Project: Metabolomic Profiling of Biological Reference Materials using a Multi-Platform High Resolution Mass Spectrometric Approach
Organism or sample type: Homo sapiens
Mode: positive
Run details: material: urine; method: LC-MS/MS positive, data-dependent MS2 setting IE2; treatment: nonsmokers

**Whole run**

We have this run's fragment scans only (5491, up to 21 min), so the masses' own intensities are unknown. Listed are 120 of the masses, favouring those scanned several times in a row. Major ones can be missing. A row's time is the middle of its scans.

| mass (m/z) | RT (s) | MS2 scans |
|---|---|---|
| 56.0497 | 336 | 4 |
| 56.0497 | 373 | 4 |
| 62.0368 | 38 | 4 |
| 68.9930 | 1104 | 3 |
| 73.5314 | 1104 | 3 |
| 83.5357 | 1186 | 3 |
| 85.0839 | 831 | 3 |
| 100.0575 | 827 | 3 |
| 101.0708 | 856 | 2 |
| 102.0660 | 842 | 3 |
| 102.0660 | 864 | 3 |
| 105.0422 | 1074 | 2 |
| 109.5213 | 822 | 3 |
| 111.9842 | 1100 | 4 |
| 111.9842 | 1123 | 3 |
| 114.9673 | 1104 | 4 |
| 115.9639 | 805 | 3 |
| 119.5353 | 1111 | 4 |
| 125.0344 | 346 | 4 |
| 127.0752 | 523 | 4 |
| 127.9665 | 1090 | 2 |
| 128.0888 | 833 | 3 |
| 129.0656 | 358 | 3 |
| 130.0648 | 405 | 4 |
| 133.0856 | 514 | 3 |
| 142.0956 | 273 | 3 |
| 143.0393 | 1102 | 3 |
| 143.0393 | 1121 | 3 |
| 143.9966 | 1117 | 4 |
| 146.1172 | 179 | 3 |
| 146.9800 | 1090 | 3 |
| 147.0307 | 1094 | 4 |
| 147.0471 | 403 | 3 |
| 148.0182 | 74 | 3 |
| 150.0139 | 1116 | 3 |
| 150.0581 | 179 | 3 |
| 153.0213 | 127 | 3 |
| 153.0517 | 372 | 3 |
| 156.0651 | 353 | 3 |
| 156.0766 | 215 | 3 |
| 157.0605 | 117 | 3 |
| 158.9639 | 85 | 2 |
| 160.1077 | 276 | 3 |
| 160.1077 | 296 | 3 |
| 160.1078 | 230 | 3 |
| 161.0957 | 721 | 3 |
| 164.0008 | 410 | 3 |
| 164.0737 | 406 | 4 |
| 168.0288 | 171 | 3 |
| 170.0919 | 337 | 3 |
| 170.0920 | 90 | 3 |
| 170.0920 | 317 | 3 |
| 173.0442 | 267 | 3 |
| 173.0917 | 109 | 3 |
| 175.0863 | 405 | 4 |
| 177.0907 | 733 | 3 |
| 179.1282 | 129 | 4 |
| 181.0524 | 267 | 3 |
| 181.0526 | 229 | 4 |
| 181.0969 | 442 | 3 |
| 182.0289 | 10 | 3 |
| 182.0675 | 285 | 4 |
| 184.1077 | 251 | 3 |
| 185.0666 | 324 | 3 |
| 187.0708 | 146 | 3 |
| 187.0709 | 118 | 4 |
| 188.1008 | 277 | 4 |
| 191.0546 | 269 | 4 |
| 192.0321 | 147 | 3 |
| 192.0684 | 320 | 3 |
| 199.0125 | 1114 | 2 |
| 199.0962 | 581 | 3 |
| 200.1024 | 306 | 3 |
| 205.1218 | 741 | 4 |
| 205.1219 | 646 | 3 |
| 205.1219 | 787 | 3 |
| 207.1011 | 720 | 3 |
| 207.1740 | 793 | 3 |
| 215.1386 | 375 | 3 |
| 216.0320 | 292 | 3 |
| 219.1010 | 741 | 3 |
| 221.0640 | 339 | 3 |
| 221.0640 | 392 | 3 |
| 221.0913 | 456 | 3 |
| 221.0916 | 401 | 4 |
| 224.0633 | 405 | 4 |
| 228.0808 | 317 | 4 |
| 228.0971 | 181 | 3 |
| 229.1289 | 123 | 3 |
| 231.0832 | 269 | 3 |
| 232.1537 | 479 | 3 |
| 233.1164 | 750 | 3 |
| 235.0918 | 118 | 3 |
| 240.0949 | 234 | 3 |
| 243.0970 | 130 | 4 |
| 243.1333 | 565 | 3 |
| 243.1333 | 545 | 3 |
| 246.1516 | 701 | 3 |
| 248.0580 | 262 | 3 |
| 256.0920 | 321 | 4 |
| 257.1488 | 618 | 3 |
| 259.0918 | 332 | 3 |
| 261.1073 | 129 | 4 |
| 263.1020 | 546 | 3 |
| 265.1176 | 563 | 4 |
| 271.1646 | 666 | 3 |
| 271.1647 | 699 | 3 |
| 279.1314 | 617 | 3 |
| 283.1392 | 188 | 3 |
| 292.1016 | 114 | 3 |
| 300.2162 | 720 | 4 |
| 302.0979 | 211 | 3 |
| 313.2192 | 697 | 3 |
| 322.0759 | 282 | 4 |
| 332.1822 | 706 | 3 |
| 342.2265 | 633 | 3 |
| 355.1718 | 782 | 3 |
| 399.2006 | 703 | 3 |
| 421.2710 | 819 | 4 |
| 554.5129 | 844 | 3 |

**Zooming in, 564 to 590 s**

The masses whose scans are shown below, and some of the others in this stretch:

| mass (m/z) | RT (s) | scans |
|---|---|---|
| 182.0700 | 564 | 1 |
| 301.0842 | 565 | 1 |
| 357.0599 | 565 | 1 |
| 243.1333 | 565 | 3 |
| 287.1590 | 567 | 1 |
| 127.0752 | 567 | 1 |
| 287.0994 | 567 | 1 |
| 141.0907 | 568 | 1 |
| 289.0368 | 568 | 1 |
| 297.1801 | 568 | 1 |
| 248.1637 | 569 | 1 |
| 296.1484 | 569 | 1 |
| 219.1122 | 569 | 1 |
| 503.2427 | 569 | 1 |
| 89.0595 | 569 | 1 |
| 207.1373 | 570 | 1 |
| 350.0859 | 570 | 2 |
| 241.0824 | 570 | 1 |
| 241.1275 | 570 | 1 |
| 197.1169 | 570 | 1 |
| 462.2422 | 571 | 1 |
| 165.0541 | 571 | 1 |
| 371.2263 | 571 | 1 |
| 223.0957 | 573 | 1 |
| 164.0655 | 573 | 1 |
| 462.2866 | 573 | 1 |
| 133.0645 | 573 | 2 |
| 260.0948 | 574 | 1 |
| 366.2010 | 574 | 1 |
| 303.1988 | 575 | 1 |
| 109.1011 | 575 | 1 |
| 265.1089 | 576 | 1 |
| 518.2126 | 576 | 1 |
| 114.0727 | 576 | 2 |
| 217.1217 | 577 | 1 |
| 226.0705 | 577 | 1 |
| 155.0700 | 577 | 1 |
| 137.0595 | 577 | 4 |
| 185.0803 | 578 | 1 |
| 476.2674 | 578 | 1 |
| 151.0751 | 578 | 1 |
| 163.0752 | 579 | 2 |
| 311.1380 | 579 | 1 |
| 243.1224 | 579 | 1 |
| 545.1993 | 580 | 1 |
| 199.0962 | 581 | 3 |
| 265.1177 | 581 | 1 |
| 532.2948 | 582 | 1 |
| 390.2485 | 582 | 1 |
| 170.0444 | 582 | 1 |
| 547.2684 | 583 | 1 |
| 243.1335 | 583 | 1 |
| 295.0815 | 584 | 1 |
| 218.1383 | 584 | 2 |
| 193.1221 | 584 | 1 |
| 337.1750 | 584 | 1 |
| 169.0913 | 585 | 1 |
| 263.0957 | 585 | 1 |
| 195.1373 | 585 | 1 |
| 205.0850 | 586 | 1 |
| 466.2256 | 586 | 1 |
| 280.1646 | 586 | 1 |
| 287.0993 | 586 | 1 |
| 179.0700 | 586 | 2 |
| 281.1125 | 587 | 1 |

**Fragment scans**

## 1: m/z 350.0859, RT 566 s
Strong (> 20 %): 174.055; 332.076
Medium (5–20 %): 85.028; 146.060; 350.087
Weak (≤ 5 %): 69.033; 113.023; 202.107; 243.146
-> Likely formula C16H15NO8 ([M+H]+, ion C16H16NO8+).
Assigned peaks:
85.028: C4H5O2+
146.060: C9H8NO+
174.055: C10H8NO2+
332.076: C16H14NO7+
350.087: C16H16NO8+ precursor

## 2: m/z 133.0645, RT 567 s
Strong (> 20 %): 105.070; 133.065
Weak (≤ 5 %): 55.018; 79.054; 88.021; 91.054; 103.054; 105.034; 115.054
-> Composition C9H9O+; not identified further.
Assigned peaks:
79.054: C6H7+
91.054: C7H7+
105.070: C8H9+
133.065: C9H9O+ precursor

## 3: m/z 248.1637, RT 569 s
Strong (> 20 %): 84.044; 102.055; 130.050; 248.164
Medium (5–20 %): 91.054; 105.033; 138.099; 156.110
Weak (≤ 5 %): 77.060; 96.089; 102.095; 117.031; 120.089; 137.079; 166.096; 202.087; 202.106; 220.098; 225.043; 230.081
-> Ion formula probably C15H22NO2+.
Assigned peaks:
77.060: C3H9O2+
84.044: C4H6NO+
91.054: C7H7+
102.055: C4H8NO2+
105.033: C7H5O+
248.164: C15H22NO2+ precursor

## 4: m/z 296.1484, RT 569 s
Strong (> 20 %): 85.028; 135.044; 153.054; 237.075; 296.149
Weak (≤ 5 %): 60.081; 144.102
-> Composition C15H22NO5+; not identified further.
Assigned peaks:
85.028: C4H5O2+
135.044: C8H7O2+
153.054: C8H9O3+
237.075: C12H13O5+
296.149: C15H22NO5+ precursor

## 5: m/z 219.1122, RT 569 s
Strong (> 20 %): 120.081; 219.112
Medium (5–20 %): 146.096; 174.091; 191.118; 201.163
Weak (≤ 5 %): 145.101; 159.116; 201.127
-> Likely formula C12H14N2O2 ([M+H]+, ion C12H15N2O2+). Class: Carboxylic acids and derivatives.
Assigned peaks:
120.081: C8H10N+
146.096: C10H12N+
174.091: C11H12NO+
191.118: C11H15N2O+
219.112: C12H15N2O2+ precursor
Possible structures for C12H14N2O2 [M+H]+ (probability):
0.11 Cyclo(L-Phe-Ala), CC1NC(=O)C(Cc2ccccc2)NC1=O
0.89 not listed

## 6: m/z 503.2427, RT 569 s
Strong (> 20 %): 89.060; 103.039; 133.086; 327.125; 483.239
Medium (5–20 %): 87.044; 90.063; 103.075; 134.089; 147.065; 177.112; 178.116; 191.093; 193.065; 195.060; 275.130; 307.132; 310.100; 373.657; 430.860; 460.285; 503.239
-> Fragments with one fitting formula: 147.065 C6H11O4+, 133.086 C6H13O3+, 103.075 C5H11O2+, 103.039 C4H7O3+, 89.060 C4H9O2+, 87.044 C4H7O2+. Often a marker: 133.086 (polyethylene glycol unit), 89.060 (polyethylene glycol unit); isomers are possible.

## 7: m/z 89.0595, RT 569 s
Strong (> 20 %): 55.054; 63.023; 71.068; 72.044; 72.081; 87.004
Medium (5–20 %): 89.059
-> Ion formula probably C4H9O2+. May be an in-source fragment.

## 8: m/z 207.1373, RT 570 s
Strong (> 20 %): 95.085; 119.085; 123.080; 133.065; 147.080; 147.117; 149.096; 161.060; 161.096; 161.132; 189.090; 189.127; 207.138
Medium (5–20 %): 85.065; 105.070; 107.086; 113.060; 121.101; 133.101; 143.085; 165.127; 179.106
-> Composition C13H19O2+; not identified further.
Assigned peaks:
85.065: C5H9O+
95.085: C7H11+
105.070: C8H9+
107.086: C8H11+
113.060: C6H9O2+
119.085: C9H11+
121.101: C9H13+
123.080: C8H11O+
133.065: C9H9O+
133.101: C10H13+
143.085: C11H11+
147.080: C10H11O+
147.117: C11H15+
149.096: C10H13O+
161.096: C11H13O+
161.132: C12H17+
165.127: C11H17O+
179.106: C11H15O2+
189.127: C13H17O+
207.138: C13H19O2+ precursor
Possible structures for C13H18O2 [M+H]+ (probability):
0.08 4-Oxo-b-ionone, CC(=O)C=CC1=C(C)C(=O)CCC1(C)C
0.05 3,5,5-trimethyl-4-[(E)-3-oxobut-1-enyl]cyclohex-2-en-1-one, CC(=O)C=CC1C(C)=CC(=O)CC1(C)C
0.87 not listed

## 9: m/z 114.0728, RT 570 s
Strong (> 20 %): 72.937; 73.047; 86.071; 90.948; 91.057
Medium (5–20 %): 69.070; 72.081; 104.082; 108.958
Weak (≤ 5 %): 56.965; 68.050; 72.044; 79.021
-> Not annotated.

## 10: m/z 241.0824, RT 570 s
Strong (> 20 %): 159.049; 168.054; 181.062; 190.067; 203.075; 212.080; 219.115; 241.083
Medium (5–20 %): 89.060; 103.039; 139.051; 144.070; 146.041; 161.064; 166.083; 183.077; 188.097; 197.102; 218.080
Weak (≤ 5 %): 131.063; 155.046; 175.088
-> Mass differences fit C2H4O2 to 181.062. Fragments with one fitting formula: 103.039 C4H7O3+, 89.060 C4H9O2+.

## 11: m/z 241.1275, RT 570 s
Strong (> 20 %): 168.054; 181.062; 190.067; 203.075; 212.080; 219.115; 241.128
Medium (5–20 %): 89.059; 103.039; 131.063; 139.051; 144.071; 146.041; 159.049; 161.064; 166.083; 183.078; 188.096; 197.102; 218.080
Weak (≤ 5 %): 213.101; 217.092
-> Fragments with one fitting formula: 89.059 C4H9O2+.

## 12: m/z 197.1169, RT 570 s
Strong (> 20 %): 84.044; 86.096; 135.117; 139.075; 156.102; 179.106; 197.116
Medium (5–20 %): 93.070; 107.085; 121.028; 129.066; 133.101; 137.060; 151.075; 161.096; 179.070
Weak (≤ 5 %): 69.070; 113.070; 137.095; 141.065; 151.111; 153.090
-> Mass differences fit H2O to 179.106, 2 H2O to 161.096, C2H6O to 151.075, CH2O2 + H2O to 133.101. Fragments with one fitting formula: 156.102 C8H14NO2+, 151.075 C9H11O2+, 137.060 C8H9O2+, 135.117 C10H15+, 133.101 C10H13+, 129.066 C5H9N2O2+, 107.085 C8H11+, 93.070 C7H9+, 86.096 C5H12N+. Often a marker: 86.096 (leucine or isoleucine immonium); isomers are possible.

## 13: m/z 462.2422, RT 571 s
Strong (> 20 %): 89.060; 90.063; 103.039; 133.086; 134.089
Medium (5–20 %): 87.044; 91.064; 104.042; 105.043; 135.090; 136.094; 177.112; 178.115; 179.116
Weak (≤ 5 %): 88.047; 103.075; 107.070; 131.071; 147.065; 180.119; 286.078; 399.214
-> Fragments with one fitting formula: 133.086 C6H13O3+, 103.039 C4H7O3+, 89.060 C4H9O2+, 87.044 C4H7O2+. Often a marker: 133.086 (polyethylene glycol unit), 89.060 (polyethylene glycol unit); isomers are possible.

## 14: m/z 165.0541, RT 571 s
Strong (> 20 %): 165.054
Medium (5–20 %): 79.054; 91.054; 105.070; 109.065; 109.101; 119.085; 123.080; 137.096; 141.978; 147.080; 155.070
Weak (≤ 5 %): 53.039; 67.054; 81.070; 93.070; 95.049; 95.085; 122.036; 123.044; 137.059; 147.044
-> Ion formula probably C9H9O3+.

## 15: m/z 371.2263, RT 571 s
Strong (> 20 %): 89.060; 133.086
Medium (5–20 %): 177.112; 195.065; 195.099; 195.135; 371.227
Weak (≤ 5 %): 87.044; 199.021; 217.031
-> C16H34O9, seen as [M+H]+; assigned to Octaethylene glycol, OCCOCCOCCOCCOCCOCCOCCOCCO.
Assigned peaks:
89.060: C4H9O2+ (piece *CCOCCO)
133.086: C6H13O3+ (piece *CCOCCOCCO)
177.112: C8H17O4+ (piece *CCOCCOCCOCCO)
195.065: C10H11O4+
371.227: C16H35O9+ precursor
Possible structures for C16H34O9 [M+H]+ (probability):
0.90 Octaethylene glycol, OCCOCCOCCOCCOCCOCCOCCOCCO
0.10 not listed

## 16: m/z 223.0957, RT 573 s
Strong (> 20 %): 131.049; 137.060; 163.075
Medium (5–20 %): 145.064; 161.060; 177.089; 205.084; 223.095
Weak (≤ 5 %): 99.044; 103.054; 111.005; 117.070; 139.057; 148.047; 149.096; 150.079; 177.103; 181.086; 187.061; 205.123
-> Likely formula C12H14O4 ([M+H]+, ion C12H15O4+).
Assigned peaks:
131.049: C9H7O+
137.060: C8H9O2+
145.064: C10H9O+
161.060: C10H9O2+
163.075: C10H11O2+
223.095: C12H15O4+ precursor

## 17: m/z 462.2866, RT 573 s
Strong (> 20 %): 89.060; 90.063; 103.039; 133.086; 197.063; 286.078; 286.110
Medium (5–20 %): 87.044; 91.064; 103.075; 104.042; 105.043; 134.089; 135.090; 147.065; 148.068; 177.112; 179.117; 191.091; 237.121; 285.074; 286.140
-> Fragments with one fitting formula: 147.065 C6H11O4+, 133.086 C6H13O3+, 103.075 C5H11O2+, 103.039 C4H7O3+, 89.060 C4H9O2+, 87.044 C4H7O2+. Often a marker: 133.086 (polyethylene glycol unit), 89.060 (polyethylene glycol unit); isomers are possible.

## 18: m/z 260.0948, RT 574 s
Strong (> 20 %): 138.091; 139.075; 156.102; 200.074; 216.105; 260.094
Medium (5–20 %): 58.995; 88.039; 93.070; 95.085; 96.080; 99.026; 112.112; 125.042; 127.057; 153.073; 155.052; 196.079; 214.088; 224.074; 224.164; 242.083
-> Composition C11H18NO4S+; not identified further.
Assigned peaks:
58.995: C2H3S+
88.039: C3H6NO2+
93.070: C7H9+
95.085: C7H11+
96.080: C6H10N+
99.026: C5H7S+
112.112: C7H14N+
125.042: C7H9S+
127.057: C7H11S+
138.091: C8H12NO+
139.075: C8H11O2+
153.073: C9H13S+
155.052: C8H11OS+
156.102: C8H14NO2+
196.079: C10H14NOS+
200.074: C9H14NO2S+
216.105: C10H18NO2S+
224.074: C11H14NO2S+
260.094: C11H18NO4S+ precursor

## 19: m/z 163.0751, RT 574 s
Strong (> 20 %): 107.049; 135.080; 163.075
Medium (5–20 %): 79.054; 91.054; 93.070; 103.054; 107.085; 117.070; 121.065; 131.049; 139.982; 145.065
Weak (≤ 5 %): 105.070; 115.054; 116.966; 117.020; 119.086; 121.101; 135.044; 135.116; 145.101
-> Composition C10H11O2+; not identified further.
Assigned peaks:
79.054: C6H7+
91.054: C7H7+
93.070: C7H9+
103.054: C8H7+
105.070: C8H9+
107.049: C7H7O+
107.085: C8H11+
115.054: C9H7+
117.070: C9H9+
119.086: C9H11+
121.065: C8H9O+
131.049: C9H7O+
135.044: C8H7O2+
135.080: C9H11O+
145.065: C10H9O+
163.075: C10H11O2+ precursor

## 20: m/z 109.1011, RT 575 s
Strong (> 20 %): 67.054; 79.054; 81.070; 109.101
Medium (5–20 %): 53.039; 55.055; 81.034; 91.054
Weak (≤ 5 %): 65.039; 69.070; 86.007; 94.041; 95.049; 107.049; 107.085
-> Composition C8H13+; not identified further.
Assigned peaks:
53.039: C4H5+
55.055: C4H7+
65.039: C5H5+
67.054: C5H7+
69.070: C5H9+
79.054: C6H7+
81.070: C6H9+
109.101: C8H13+ precursor

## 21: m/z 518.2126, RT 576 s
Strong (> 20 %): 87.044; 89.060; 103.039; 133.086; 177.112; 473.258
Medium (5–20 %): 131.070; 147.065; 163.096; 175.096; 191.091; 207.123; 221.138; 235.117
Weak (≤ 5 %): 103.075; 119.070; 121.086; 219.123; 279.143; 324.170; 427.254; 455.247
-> Fragments with one fitting formula: 163.096 C7H15O4+, 147.065 C6H11O4+, 133.086 C6H13O3+, 131.070 C6H11O3+, 103.039 C4H7O3+, 89.060 C4H9O2+, 87.044 C4H7O2+. Often a marker: 133.086 (polyethylene glycol unit), 89.060 (polyethylene glycol unit); isomers are possible. Candidate ion formulas, none certain: C25H32N3O9+ 0.29.

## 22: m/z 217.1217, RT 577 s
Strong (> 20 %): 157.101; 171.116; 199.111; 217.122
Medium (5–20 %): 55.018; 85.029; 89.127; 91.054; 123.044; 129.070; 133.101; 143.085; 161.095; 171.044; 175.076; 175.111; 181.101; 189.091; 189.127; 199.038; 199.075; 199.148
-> Composition C14H17O2+; not identified further.
Assigned peaks:
55.018: C3H3O+
85.029: C4H5O2+
91.054: C7H7+
123.044: C7H7O2+
129.070: C10H9+
133.101: C10H13+
143.085: C11H11+
157.101: C12H13+
161.095: C11H13O+
171.116: C13H15+
175.076: C11H11O2+
175.111: C12H15O+
181.101: C14H13+
189.091: C12H13O2+
189.127: C13H17O+
199.111: C14H15O+
217.122: C14H17O2+ precursor

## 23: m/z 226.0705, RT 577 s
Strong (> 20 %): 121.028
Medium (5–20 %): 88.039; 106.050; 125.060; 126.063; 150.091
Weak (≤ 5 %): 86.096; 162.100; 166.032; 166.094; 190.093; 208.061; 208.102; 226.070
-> Likely formula C10H11NO5 ([M+H]+, ion C10H12NO5+).
Assigned peaks:
88.039: C3H6NO2+
106.050: C3H8NO3+
121.028: C7H5O2+
125.060: C7H9O2+
226.070: C10H12NO5+ precursor
Possible structures for C10H11NO5 [M+H]+ (probability):
0.07 3-hydroxy-2-[(4-hydroxybenzoyl)amino]propanoic acid, O=C(NC(CO)C(=O)O)c1ccc(O)cc1
0.06 Madurastatin B2, O=C(NC(CO)C(=O)O)c1ccccc1O
0.04 2-amino-3-(2-hydroxybenzoyl)oxypropanoic acid, NC(COC(=O)c1ccccc1O)C(=O)O
0.83 not listed

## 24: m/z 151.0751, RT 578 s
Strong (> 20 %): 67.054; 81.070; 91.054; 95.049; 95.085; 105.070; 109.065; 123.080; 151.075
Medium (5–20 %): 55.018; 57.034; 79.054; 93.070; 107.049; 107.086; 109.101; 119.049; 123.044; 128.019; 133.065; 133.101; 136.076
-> Composition C9H11O2+; not identified further. May be an in-source fragment.
Assigned peaks:
55.018: C3H3O+
57.034: C3H5O+
67.054: C5H7+
79.054: C6H7+
81.070: C6H9+
91.054: C7H7+
93.070: C7H9+
95.049: C6H7O+
95.085: C7H11+
105.070: C8H9+
107.049: C7H7O+
107.086: C8H11+
109.065: C7H9O+
119.049: C8H7O+
123.044: C7H7O2+
123.080: C8H11O+
133.065: C9H9O+
151.075: C9H11O2+ precursor

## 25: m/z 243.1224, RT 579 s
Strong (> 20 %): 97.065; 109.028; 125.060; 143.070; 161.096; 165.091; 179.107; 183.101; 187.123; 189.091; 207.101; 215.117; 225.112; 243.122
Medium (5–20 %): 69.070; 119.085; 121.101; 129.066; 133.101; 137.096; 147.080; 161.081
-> Composition C12H19O5+; not identified further.
Assigned peaks:
69.070: C5H9+
97.065: C6H9O+
109.028: C6H5O2+
119.085: C9H11+
121.101: C9H13+
125.060: C7H9O2+
133.101: C10H13+
137.096: C9H13O+
143.070: C7H11O3+
147.080: C10H11O+
161.081: C7H13O4+
161.096: C11H13O+
165.091: C10H13O2+
179.107: C11H15O2+
183.101: C10H15O3+
189.091: C12H13O2+
207.101: C12H15O3+
225.112: C12H17O4+
243.122: C12H19O5+ precursor

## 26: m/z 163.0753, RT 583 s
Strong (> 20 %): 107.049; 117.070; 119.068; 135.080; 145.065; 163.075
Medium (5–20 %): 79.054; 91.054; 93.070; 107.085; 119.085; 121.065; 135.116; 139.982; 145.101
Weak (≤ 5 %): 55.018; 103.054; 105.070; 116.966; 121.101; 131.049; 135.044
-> Composition C10H11O2+; not identified further.
Assigned peaks:
55.018: C3H3O+
79.054: C6H7+
91.054: C7H7+
93.070: C7H9+
103.054: C8H7+
105.070: C8H9+
107.049: C7H7O+
107.085: C8H11+
117.070: C9H9+
119.085: C9H11+
121.065: C8H9O+
131.049: C9H7O+
135.044: C8H7O2+
135.080: C9H11O+
145.065: C10H9O+
163.075: C10H11O2+ precursor

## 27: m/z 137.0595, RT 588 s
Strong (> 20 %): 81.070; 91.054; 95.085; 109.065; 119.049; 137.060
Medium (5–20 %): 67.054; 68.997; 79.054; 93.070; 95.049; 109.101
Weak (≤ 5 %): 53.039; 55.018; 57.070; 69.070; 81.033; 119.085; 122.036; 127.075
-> Composition C8H9O2+; not identified further.
Assigned peaks:
67.054: C5H7+
68.997: C3HO2+
79.054: C6H7+
81.070: C6H9+
91.054: C7H7+
93.070: C7H9+
95.049: C6H7O+
109.065: C7H9O+
119.049: C8H7O+
137.060: C8H9O2+ precursor
Possible structures for C8H8O2 [M+H]+ (probability):
0.10 3-ethylcyclohexa-3,5-diene-1,2-dione, CCC1=CC=CC(=O)C1=O
0.06 4-ethylcyclohexa-3,5-diene-1,2-dione, CCC1=CC(=O)C(=O)C=C1
0.04 CC(O)=C1C=CC=CC1=O
0.04 2-hydroxy-3-methylcyclohepta-2,4,6-trien-1-one, Cc1ccccc(=O)c1O
0.76 not listed

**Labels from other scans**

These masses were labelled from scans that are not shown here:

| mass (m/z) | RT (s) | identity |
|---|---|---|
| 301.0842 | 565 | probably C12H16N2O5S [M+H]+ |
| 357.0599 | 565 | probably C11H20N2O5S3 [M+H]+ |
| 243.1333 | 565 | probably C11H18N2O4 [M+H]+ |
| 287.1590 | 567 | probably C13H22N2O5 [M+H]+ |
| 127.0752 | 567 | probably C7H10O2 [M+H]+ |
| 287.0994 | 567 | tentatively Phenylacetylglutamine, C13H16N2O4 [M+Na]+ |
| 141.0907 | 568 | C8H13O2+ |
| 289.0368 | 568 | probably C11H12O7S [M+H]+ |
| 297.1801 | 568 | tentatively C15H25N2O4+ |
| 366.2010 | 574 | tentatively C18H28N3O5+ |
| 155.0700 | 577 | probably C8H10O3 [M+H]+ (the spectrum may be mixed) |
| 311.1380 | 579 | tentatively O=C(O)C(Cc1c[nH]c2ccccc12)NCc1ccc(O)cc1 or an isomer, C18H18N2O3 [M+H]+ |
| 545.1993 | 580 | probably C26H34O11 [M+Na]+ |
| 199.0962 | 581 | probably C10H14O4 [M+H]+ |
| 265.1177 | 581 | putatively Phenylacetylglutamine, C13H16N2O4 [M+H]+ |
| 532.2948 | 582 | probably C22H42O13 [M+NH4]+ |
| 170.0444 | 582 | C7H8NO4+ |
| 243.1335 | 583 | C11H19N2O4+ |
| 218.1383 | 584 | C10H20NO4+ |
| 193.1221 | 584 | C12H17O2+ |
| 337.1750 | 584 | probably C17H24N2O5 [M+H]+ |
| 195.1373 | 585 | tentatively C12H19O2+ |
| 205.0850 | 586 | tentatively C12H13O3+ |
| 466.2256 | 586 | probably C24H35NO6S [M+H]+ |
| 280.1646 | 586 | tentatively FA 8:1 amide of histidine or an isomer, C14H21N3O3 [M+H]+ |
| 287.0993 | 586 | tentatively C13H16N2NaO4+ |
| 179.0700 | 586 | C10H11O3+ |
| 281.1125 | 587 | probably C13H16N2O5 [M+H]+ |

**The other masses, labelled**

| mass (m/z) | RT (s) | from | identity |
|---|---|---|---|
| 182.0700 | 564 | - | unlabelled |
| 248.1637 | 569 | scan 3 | tentatively C15H22NO2+ |
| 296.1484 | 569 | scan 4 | C15H22NO5+ |
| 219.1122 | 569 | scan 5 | probably C12H14N2O2 [M+H]+ |
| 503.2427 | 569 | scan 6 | unlabelled |
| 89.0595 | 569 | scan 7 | tentatively C4H9O2+ |
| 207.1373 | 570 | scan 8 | C13H19O2+ |
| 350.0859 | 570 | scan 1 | probably C16H15NO8 [M+H]+ |
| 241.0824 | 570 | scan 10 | unlabelled |
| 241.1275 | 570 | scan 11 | unlabelled |
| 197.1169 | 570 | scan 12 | unlabelled |
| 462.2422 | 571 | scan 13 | unlabelled |
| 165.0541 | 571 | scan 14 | tentatively C9H9O3+ |
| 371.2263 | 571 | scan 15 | Octaethylene glycol, C16H34O9 [M+H]+, usually a lab contaminant |
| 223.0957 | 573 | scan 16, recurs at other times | probably C12H14O4 [M+H]+ (perhaps background, or a peak's tail) |
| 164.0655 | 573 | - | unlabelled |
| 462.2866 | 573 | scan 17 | unlabelled |
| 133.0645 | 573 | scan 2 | C9H9O+ |
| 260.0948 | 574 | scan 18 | C11H18NO4S+ |
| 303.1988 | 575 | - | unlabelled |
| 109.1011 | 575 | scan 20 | C8H13+ |
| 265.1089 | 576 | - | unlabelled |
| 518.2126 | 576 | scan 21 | unlabelled |
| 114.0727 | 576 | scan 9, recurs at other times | unlabelled (perhaps background, or a peak's tail) |
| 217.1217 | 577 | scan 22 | C14H17O2+ |
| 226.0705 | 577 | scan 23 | probably C10H11NO5 [M+H]+ |
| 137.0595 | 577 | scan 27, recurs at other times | C8H9O2+ (perhaps background, or a peak's tail) |
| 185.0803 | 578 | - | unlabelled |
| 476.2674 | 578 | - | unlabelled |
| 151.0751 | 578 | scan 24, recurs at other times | C9H11O2+ (perhaps background, or a peak's tail) |
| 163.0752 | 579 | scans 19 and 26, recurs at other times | C10H11O2+ (perhaps background, or a peak's tail) |
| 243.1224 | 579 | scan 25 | C12H19O5+ |
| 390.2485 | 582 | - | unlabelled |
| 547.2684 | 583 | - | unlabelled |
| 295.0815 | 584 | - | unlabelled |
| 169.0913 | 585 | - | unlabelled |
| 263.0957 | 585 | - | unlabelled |